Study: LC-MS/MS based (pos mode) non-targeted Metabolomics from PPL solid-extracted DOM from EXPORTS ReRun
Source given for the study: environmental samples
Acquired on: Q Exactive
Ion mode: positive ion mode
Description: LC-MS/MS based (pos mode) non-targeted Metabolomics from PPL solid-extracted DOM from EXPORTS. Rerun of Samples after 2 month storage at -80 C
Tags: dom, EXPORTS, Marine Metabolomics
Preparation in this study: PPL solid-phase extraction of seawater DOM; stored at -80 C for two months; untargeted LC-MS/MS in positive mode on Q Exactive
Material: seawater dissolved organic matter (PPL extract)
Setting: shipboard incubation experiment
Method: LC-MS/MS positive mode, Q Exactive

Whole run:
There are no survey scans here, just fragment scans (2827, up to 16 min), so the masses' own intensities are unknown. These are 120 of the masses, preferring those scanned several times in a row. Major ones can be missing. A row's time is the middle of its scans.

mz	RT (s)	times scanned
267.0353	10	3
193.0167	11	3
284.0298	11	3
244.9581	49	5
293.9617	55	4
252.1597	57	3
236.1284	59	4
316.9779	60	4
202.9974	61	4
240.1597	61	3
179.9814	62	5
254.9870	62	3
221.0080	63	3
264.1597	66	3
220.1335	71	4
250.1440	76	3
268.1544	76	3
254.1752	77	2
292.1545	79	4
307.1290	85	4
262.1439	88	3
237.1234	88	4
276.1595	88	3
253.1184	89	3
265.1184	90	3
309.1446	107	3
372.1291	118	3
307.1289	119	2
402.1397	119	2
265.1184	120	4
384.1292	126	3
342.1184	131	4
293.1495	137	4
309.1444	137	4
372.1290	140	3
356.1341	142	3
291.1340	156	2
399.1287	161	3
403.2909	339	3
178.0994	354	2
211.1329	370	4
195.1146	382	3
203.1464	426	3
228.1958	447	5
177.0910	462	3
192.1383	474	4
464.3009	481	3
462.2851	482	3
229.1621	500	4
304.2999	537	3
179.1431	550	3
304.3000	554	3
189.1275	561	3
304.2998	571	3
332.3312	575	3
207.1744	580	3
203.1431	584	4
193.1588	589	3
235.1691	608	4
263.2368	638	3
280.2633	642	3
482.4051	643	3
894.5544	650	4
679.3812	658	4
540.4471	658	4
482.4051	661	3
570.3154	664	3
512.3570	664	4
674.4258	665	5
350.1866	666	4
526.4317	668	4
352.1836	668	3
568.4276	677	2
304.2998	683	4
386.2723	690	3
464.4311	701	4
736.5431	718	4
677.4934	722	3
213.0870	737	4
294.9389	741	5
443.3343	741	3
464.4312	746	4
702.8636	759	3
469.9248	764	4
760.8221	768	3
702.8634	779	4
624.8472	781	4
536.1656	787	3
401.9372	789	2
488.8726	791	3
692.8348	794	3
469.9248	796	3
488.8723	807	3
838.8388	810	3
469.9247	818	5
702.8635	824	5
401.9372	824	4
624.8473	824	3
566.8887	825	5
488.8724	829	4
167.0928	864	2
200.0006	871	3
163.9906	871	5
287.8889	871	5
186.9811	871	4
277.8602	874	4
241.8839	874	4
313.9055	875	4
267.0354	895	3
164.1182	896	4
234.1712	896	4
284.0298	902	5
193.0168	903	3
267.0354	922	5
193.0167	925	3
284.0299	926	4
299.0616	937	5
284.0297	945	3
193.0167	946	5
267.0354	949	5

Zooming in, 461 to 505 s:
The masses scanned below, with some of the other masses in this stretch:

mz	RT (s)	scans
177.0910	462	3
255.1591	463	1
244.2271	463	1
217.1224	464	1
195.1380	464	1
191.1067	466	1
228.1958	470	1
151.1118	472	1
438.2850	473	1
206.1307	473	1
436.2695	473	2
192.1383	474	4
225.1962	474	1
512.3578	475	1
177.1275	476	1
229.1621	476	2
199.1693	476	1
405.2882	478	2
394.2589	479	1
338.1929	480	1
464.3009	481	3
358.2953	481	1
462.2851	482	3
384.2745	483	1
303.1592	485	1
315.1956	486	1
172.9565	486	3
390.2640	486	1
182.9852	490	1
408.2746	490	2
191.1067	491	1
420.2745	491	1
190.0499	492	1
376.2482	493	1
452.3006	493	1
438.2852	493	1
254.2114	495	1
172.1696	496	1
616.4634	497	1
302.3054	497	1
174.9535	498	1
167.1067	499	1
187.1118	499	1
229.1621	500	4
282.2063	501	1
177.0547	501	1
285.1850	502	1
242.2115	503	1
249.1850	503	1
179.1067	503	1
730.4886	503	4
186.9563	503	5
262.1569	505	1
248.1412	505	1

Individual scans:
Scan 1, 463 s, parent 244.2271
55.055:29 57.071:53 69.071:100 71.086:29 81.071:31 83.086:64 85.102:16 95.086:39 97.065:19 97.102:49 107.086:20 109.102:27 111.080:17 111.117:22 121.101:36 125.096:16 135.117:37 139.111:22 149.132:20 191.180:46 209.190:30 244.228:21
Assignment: C14H30NO2+; most likely C14H29NO2 as [M+H]+. No structure assigned. (p = 0.82). Class: Fatty Acyls.
Peak assignments: 244.228 C14H30NO2+ (precursor); 209.190 C14H25O+ (H2O + NH3 lost); 191.180 C14H23+ (2 H2O + NH3 lost); 149.132 C11H17+; 125.096 C8H13O+; 121.101 C9H13+; 111.117 C8H15+; 111.080 C7H11O+; 109.102 C8H13+; 107.086 C8H11+; 97.102 C7H13+; 97.065 C6H9O+; 95.086 C7H11+; 85.102 C6H13+; 83.086 C6H11+; 81.071 C6H9+; 71.086 C5H11+; 69.071 C5H9+; 57.071 C4H9+; 55.055 C4H7+

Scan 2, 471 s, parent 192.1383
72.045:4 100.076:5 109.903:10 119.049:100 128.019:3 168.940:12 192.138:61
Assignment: Composition C12H18NO+; not identified further. (p = 1.00). Class: Benzene and substituted derivatives.
Peak assignments: 192.138 C12H18NO+ (precursor); 119.049 C8H7O+ (C4H11N lost); 100.076 C5H10NO+ (C7H8 lost); 72.045 C3H6NO+

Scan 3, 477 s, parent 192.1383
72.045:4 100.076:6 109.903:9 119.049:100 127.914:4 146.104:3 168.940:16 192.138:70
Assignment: Composition C12H18NO+; not identified further. (p = 1.00). Class: Benzene and substituted derivatives.
Peak assignments: 192.138 C12H18NO+ (precursor); 119.049 C8H7O+ (C4H11N lost); 100.076 C5H10NO+ (C7H8 lost)

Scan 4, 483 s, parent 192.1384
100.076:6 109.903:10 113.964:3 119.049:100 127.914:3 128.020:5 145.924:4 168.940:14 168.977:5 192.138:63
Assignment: Composition C12H18NO+; not identified further. (p = 1.00). Class: Benzene and substituted derivatives.
Peak assignments: 192.138 C12H18NO+ (precursor); 119.049 C8H7O+ (C4H11N lost); 100.076 C5H10NO+ (C7H8 lost)

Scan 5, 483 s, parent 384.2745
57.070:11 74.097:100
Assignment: Composition C21H38NO5+; not identified further. (p = 0.97).
Peak assignments: 74.097 C4H12N+; 57.070 C4H9+

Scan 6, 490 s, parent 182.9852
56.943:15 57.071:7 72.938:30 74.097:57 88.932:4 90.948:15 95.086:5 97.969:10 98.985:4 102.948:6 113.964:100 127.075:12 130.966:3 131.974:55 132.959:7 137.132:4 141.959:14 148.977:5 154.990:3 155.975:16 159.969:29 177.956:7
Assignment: Reads as inorganic or metal-containing ion. (p = 0.80)

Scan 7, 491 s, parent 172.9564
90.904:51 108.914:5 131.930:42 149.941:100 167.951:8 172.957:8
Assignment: Reads as inorganic or metal-containing ion. (p = 0.80)

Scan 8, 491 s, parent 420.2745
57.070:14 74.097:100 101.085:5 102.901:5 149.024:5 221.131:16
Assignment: Best ion formula, uncertain: C24H38NO5+. This ion alone may not settle the call. (p = 0.72).
Peak assignments: 149.024 C8H5O3+; 74.097 C4H12N+; 57.070 C4H9+

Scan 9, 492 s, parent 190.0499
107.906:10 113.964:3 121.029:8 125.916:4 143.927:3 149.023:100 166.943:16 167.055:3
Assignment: Best ion formula, uncertain: C10H8NO3+. (p = 0.52).
Peak assignments: 149.023 C8H5O3+ (C2H3N lost); 121.029 C7H5O2+ (C3H3NO lost)

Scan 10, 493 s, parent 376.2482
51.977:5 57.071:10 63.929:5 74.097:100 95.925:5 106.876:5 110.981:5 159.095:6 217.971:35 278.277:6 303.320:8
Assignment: Composition C22H34NO4+; not identified further. A better scan would help confirm this. (p = 0.98).
Peak assignments: 74.097 C4H12N+; 57.071 C4H9+

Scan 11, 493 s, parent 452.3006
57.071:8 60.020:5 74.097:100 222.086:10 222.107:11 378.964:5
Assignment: Best ion formula, uncertain: C25H42NO6+. A better scan would help confirm this. (p = 0.72).
Peak assignments: 74.097 C4H12N+; 57.071 C4H9+

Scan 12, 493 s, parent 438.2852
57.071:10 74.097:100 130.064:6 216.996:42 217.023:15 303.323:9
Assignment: Best ion formula, uncertain: C24H40NO6+. A better scan would help confirm this. (p = 0.84).
Peak assignments: 74.097 C4H12N+; 57.071 C4H9+

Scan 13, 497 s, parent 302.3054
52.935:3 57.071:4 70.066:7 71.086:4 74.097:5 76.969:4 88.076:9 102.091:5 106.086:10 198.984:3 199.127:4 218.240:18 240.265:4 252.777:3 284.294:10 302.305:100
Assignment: Composition C18H40NO2+; not identified further.

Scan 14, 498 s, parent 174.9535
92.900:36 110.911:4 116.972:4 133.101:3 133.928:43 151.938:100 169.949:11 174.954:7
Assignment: Reads as inorganic or metal-containing ion. (p = 0.80)

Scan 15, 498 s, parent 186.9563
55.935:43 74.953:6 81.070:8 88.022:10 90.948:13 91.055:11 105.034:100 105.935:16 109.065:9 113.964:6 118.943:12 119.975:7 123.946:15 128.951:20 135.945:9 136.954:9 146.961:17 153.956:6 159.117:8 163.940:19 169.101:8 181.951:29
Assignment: Reads as inorganic or metal-containing ion. (p = 0.80)

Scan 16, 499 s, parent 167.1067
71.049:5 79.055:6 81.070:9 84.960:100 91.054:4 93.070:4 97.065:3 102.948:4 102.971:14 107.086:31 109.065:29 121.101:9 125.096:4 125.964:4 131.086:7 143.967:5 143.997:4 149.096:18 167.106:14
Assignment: C10H15O2+; most likely C10H14O2 as [M+H]+. No structure assigned. Much of the strong signal is not assigned to this ion.

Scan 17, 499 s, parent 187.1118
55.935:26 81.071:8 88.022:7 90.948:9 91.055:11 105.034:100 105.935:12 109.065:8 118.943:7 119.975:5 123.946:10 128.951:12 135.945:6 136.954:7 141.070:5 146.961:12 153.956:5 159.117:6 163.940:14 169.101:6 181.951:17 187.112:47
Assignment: Best ion formula, uncertain: C13H15O+. The call may need more than this one scan. (p = 0.83).
Peak assignments: 187.112 C13H15O+ (precursor); 169.101 C13H13+ (H2O lost); 159.117 C12H15+ (CO lost); 141.070 C11H9+ (C2H6O lost); 109.065 C7H9O+ (C6H6 lost); 105.034 C7H5O+ (C6H10 lost); 91.055 C7H7+ (C6H8O lost); 81.071 C6H9+

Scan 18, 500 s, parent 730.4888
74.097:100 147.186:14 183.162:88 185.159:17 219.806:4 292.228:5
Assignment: Tentative formulas, best first: C42H68NO9+ 0.52. The first would be C42H67NO9 as [M+H]+. Under C42H68NO9+: assigned product ions: 292.228 C18H30NO2+, 74.097 C4H12N+.

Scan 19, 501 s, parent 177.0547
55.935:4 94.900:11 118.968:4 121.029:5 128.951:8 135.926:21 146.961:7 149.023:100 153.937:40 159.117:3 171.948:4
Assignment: [M+H-H2O]+ of C10H10O4; best candidate, uncertain: Monoethyl phthalate, CCOC(=O)c1ccccc1C(=O)O. (p = 0.65).
Peak assignments: 149.023 C8H5O3+ (C2H4 lost); 121.029 C7H5O2+ (C3H4O lost)
Possible structures for C10H10O4 [M+H-H2O]+ (probability): 0.65 Monoethyl phthalate, CCOC(=O)c1ccccc1C(=O)O; 0.35 none of these

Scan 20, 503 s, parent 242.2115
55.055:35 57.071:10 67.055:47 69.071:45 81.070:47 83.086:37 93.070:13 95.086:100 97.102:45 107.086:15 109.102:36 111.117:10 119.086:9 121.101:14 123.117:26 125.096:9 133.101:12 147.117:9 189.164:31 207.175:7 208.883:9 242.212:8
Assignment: Composition C14H28NO2+; not identified further. (p = 1.00).
Peak assignments: 242.212 C14H28NO2+ (precursor); 207.175 C14H23O+ (H2O + NH3 lost); 189.164 C14H21+ (2 H2O + NH3 lost); 147.117 C11H15+; 133.101 C10H13+; 125.096 C8H13O+; 123.117 C9H15+; 121.101 C9H13+; 119.086 C9H11+; 111.117 C8H15+; 109.102 C8H13+; 107.086 C8H11+; 97.102 C7H13+; 95.086 C7H11+; 93.070 C7H9+; 83.086 C6H11+; 81.070 C6H9+; 69.071 C5H9+; 67.055 C5H7+; 57.071 C4H9+; 55.055 C4H7+

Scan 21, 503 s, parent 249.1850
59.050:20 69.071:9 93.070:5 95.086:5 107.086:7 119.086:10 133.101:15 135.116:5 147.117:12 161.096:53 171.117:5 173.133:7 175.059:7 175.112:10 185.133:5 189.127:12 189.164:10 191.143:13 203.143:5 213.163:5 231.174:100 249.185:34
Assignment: C16H25O2+; most likely C16H24O2 as [M+H]+. No structure assigned. (p = 0.82).
Peak assignments: 249.185 C16H25O2+ (precursor); 231.174 C16H23O+ (H2O lost); 203.143 C14H19O+ (C2H6O lost); 191.143 C13H19O+ (C3H6O lost); 189.164 C14H21+ (C2H4O2 lost); 189.127 C13H17O+ (C3H8O lost); 185.133 C14H17+; 175.112 C12H15O+ (C4H10O lost); 173.133 C13H17+ (C3H8O2 lost); 171.117 C13H15+; 161.096 C11H13O+ (C5H12O lost); 147.117 C11H15+; 135.116 C10H15+; 133.101 C10H13+; 119.086 C9H11+; 107.086 C8H11+; 95.086 C7H11+; 93.070 C7H9+; 69.071 C5H9+; 59.050 C3H7O+

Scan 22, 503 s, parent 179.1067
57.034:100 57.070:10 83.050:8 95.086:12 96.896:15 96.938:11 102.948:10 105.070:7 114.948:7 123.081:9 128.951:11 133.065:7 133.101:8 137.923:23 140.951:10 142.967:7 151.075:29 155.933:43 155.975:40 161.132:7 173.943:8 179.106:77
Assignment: C11H15O2+; most likely C11H14O2 as [M+H]+. No structure assigned.

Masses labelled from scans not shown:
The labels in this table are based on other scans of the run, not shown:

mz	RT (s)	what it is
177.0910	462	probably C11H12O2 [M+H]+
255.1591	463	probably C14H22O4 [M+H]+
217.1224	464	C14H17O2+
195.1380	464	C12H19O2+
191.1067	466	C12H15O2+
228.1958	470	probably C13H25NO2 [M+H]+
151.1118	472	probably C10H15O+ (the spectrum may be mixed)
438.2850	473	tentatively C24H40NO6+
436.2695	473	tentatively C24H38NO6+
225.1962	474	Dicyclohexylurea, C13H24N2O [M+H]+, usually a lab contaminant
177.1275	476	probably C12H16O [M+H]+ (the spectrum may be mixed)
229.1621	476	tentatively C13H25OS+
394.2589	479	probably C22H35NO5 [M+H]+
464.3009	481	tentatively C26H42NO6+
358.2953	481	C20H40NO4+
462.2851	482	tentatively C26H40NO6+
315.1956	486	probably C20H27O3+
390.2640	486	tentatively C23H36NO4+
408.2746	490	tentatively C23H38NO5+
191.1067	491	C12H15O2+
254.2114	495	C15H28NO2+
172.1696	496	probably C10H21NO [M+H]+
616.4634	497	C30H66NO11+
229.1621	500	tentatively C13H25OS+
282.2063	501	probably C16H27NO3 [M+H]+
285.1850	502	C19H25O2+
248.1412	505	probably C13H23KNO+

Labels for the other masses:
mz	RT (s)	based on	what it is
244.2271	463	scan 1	probably C14H29NO2 [M+H]+
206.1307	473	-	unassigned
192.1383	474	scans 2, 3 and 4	C12H18NO+
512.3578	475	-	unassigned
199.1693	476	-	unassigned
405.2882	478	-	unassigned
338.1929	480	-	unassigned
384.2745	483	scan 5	C21H38NO5+
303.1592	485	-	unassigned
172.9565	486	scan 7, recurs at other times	probably an inorganic or metal-containing ion (perhaps background, or a peak's tail)
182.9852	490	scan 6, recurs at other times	probably an inorganic or metal-containing ion (perhaps background, or a peak's tail)
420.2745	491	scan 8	tentatively C24H38NO5+
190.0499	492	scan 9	tentatively C10H8NO3+
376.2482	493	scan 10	probably C22H34NO4+
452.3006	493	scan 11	tentatively C25H42NO6+
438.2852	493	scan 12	tentatively C24H40NO6+
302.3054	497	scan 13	probably C18H40NO2+
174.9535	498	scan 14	probably an inorganic or metal-containing ion
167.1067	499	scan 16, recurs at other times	probably C10H14O2 [M+H]+ (the spectrum may be mixed) (perhaps background, or a peak's tail)
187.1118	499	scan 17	tentatively C13H15O+
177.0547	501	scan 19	tentatively Monoethyl phthalate, C10H10O4 [M+H-H2O]+, usually a lab contaminant
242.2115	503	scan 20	C14H28NO2+
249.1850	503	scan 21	probably C16H24O2 [M+H]+
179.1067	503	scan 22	probably C11H14O2 [M+H]+
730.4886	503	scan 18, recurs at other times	unassigned (perhaps background, or a peak's tail)
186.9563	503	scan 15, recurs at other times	probably an inorganic or metal-containing ion (perhaps background, or a peak's tail)
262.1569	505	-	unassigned